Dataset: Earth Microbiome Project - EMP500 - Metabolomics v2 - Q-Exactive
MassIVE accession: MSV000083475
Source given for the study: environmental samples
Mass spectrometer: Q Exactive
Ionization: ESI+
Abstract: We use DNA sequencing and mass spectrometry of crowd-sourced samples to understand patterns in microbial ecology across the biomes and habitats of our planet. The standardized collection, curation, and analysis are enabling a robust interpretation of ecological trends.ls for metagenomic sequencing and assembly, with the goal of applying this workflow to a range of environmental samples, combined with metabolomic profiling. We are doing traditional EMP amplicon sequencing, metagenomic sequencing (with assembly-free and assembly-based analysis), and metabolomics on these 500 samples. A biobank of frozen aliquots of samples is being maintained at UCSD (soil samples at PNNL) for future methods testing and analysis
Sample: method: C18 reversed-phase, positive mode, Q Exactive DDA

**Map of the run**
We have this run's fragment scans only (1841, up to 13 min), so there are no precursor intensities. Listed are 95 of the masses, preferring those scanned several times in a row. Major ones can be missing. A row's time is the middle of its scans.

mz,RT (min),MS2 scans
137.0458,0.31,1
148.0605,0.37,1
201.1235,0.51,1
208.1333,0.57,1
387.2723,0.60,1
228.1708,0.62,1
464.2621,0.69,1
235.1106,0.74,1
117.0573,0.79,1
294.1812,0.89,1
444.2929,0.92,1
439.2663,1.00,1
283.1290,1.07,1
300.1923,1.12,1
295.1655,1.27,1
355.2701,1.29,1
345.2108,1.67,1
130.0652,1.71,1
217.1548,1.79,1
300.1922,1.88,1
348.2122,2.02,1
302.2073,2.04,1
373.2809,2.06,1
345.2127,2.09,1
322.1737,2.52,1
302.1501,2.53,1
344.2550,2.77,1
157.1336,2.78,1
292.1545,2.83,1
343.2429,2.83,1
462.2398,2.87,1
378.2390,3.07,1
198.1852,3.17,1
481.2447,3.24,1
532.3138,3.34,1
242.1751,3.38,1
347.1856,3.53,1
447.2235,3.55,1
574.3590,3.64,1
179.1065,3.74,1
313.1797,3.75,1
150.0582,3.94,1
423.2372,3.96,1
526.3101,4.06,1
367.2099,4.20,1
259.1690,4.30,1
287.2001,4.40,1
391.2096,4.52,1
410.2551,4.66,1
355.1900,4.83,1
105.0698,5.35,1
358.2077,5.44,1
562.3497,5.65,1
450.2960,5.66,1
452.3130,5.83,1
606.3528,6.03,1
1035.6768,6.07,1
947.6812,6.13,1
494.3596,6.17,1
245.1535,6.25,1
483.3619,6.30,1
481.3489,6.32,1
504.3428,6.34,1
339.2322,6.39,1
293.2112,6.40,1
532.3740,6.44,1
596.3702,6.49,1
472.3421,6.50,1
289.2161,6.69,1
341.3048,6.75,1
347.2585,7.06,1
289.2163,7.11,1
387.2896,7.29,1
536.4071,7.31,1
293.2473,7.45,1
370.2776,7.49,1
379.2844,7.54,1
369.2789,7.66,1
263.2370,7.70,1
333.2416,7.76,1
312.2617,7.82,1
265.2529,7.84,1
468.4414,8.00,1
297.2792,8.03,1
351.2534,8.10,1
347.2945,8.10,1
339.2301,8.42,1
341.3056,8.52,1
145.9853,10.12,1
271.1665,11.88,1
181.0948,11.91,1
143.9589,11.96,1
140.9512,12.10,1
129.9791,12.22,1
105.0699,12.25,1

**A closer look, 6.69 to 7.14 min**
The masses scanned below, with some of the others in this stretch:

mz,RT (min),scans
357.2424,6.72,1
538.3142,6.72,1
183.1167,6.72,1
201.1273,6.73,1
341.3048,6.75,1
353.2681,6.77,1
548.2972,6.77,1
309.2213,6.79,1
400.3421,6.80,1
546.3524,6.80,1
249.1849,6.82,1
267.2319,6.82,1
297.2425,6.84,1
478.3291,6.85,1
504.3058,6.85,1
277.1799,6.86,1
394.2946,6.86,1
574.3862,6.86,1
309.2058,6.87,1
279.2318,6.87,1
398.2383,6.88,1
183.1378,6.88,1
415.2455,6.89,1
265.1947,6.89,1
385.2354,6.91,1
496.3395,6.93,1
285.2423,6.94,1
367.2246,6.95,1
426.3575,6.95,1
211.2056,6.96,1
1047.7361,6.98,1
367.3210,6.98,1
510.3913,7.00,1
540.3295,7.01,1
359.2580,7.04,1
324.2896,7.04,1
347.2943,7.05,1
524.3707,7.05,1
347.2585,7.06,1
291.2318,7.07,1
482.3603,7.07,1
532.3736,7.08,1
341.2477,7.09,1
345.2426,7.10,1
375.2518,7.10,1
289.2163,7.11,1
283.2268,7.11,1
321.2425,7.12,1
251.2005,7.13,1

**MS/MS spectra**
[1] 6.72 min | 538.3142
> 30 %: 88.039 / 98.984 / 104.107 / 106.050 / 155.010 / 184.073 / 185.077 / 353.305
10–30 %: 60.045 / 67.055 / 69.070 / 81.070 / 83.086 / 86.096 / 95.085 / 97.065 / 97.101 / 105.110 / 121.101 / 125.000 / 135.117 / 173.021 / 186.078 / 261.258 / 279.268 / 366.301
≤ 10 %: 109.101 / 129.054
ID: Tentatively the lipid LPS 19:1 (C25H48NO9P, [M+H]+).

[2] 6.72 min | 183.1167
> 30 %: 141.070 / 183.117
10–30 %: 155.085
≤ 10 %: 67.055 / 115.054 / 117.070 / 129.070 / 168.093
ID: The ion is C14H15+.

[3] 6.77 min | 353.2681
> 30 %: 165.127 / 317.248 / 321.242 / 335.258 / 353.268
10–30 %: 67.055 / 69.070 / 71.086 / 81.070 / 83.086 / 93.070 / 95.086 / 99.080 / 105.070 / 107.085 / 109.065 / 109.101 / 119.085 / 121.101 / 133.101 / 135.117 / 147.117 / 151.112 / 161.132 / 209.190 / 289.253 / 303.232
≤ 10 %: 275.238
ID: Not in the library, but it fragments like Isomuronic acid (CC(=O)CCCCCCCCCCCCCC1OC(=O)C(C)=C1C(=O)O) offset by -13.9793 = +H2 -O. 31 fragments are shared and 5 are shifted. Formula C21H36O4, [M+H]+. The formula is firmer than the structure.

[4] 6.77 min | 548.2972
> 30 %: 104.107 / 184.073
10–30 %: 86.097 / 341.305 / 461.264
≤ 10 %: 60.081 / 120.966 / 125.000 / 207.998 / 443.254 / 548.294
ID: The ion is C24H48NNaO9P+.

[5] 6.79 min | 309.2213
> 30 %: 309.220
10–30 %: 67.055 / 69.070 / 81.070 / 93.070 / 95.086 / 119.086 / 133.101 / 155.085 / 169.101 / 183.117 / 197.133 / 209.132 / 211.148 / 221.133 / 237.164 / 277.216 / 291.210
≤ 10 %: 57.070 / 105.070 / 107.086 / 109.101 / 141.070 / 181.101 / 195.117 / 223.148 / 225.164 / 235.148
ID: Tentative composition C22H29O+.

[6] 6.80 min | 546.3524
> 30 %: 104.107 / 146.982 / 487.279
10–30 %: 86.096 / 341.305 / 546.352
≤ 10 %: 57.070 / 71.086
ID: C26H54NO7P, seen as [M+Na]+: LPC 18:0.

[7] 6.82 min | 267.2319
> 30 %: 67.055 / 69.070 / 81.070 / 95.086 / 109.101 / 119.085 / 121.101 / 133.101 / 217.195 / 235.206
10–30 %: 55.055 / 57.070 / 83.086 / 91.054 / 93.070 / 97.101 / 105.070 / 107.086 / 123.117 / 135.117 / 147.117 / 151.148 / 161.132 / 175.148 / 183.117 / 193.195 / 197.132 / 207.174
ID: Neutral losses: CH4O to 235.206. Tentatively the lipid FA 16:1;O methyl ester (C17H32O3, [M+H-H2O]+).

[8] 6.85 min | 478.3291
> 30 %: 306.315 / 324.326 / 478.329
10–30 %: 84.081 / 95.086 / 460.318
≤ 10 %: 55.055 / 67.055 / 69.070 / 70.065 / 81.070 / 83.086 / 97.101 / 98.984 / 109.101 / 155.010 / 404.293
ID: Lipid LPE O-19:2 (C24H48NO6P, [M+H]+); chains and positions are not fixed.

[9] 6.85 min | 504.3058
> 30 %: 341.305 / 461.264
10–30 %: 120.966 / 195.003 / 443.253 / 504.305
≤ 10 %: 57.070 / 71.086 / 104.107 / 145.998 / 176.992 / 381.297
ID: Lipid LPE 18:0 (C23H48NO7P, [M+Na]+), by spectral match. Branching and the place of the chain on the backbone are not determined.

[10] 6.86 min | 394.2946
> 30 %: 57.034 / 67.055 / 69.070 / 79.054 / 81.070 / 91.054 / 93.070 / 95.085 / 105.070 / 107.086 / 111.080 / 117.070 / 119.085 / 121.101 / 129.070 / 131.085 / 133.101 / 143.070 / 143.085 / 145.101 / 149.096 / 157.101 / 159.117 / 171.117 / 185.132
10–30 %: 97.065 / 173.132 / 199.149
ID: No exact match. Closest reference: 7-hydroxy-1,4a-dimethyl-9-oxo-7-propan-2-yl-2,3,4,4b,5,6,10,10a-octahydrophenanthrene-1-carboxylic acid, CC(C)C1(O)C=C2C(=O)CC3C(C)(C(=O)O)CCCC3(C)C2CC1 ([M+NH4]+ 352.2482), shifted by +42.0470 (+C3H6). (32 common, 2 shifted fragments) Formula C23H36O4, [M+NH4]+. The link is tentative.

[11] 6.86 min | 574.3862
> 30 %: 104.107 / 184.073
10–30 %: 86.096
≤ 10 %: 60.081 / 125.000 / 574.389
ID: Fragments are those of a lysophosphatidylcholine. Mass fits LPC 22:3, C30H56NO7P, as [M+H]+.

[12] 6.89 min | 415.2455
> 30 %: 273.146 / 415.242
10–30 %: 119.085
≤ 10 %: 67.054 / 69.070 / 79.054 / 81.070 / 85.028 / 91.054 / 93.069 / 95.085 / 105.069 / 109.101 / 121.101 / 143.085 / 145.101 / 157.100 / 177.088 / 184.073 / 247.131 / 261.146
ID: Low-mass fragments fit 119.085 C9H11+, 105.069 C8H9+, 93.069 C7H9+, 91.054 C7H7+, 81.070 C6H9+. Ranked ion formulas (unconfirmed): C23H36NaO5+ 0.16. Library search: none.

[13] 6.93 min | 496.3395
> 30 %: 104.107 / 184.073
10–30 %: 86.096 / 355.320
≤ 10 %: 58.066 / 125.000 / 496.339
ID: The ion is C24H51NO7P+. Class: Glycerophospholipids.

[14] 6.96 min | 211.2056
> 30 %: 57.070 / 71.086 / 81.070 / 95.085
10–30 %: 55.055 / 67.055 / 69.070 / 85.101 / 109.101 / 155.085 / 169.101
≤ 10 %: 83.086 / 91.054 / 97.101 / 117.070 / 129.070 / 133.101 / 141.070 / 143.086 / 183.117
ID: Tentatively Myristic acid, CCCCCCCCCCCCCC(=O)O or a related isomer (C14H28O2, [M+H-H2O]+). Class: Fatty Acyls.
Ranked candidates for C14H28O2 [M+H-H2O]+: Myristic acid, CCCCCCCCCCCCCC(=O)O 0.37 | 2-hydroxytetradecan-5-one, CCCCCCCCCC(=O)CCC(C)O 0.08 | 1-hydroxytetradecan-4-one, CCCCCCCCCCC(=O)CCCO 0.05 | other 0.50

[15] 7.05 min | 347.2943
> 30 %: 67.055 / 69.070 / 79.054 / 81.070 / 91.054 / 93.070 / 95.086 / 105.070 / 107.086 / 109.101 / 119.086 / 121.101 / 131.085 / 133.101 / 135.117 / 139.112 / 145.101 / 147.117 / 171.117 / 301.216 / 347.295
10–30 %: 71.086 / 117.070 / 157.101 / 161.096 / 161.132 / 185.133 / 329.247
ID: Tentatively the lipid FA 23:4 (C23H38O2, [M+H]+).

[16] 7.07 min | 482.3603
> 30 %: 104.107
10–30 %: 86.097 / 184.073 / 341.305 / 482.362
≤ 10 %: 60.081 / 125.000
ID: C24H52NO6P, seen as [M+H]+: LPC O-16:0. Compound class: ether lysophosphatidylcholine.

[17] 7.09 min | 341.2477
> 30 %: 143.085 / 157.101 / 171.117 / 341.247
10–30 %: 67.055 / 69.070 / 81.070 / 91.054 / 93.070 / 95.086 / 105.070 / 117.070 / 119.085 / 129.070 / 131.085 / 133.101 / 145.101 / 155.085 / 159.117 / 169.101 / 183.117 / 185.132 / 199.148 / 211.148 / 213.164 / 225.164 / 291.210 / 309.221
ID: The ion is C23H33O2+.

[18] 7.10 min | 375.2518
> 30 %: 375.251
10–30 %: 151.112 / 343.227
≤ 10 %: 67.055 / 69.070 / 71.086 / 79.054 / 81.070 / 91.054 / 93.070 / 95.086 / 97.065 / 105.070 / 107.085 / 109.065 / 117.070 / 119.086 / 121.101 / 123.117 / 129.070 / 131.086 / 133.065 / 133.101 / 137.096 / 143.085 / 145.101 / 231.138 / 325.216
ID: Tentative composition C23H35O4+.

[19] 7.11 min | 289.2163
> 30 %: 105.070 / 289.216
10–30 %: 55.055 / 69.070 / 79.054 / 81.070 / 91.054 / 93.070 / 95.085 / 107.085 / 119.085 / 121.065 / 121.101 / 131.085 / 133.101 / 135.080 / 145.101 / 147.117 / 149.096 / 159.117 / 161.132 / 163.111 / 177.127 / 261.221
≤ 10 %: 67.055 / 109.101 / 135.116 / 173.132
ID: The ion is C19H29O2+.

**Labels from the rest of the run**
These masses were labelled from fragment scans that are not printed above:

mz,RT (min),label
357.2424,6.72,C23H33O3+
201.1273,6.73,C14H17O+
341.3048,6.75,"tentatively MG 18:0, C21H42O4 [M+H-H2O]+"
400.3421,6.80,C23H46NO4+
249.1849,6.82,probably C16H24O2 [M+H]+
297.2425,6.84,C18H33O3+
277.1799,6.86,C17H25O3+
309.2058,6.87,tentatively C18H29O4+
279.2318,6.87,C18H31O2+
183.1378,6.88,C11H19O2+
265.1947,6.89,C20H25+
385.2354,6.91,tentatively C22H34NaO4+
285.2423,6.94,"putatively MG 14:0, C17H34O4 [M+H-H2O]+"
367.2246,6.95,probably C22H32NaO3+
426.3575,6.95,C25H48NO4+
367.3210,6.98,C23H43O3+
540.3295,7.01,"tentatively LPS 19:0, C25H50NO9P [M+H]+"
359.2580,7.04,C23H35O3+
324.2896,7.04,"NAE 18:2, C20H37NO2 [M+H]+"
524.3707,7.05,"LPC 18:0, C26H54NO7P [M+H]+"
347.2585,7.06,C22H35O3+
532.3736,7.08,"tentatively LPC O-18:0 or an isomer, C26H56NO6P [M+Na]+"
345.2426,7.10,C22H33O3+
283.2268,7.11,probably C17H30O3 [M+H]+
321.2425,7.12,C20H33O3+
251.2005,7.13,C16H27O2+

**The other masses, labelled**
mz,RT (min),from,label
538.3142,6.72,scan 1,"tentatively LPS 19:1, C25H48NO9P [M+H]+"
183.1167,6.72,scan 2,C14H15+
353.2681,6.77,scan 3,probably C21H36O4 [M+H]+
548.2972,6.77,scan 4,C24H48NNaO9P+
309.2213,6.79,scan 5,tentatively C22H29O+
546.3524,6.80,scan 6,"putatively LPC 18:0, C26H54NO7P [M+Na]+"
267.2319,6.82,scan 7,"tentatively FA 16:1;O methyl ester, C17H32O3 [M+H-H2O]+"
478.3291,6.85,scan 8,"LPE O-19:2, C24H48NO6P [M+H]+"
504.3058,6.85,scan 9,"putatively LPE 18:0, C23H48NO7P [M+Na]+"
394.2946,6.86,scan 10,probably C23H36O4 [M+NH4]+
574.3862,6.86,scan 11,"LPC 22:3, C30H56NO7P [M+H]+"
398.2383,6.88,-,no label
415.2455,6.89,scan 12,no label
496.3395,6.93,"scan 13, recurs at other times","C24H51NO7P+ (perhaps background, or a peak's tail)"
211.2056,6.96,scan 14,"tentatively Myristic acid or an isomer, C14H28O2 [M+H-H2O]+"
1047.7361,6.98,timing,probably [2M+H]+ of the molecule that gives 524.3707 (LPC 18:0)
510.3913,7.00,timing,probably [M+H]+ of the molecule that gives 532.3736 (tentatively LPC O-18:0 or an isomer)
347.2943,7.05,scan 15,"tentatively FA 23:4, C23H38O2 [M+H]+"
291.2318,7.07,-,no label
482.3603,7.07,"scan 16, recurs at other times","putatively LPC O-16:0, C24H52NO6P [M+H]+ (perhaps background, or a peak's tail)"
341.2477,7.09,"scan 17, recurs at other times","C23H33O2+ (perhaps background, or a peak's tail)"
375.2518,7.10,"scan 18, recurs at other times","tentatively C23H35O4+ (perhaps background, or a peak's tail)"
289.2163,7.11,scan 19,C19H29O2+

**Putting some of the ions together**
- At 7.05 min, 2 masses probably come from one molecule, LPC 18:0 (C26H54NO7P): 524.3707 [M+H]+ and 1047.7361 [2M+H]+.
- At 7.08 min, 2 masses probably come from one molecule, tentatively LPC O-18:0 or an isomer (C26H56NO6P): 532.3736 [M+Na]+ and 510.3913 [M+H]+.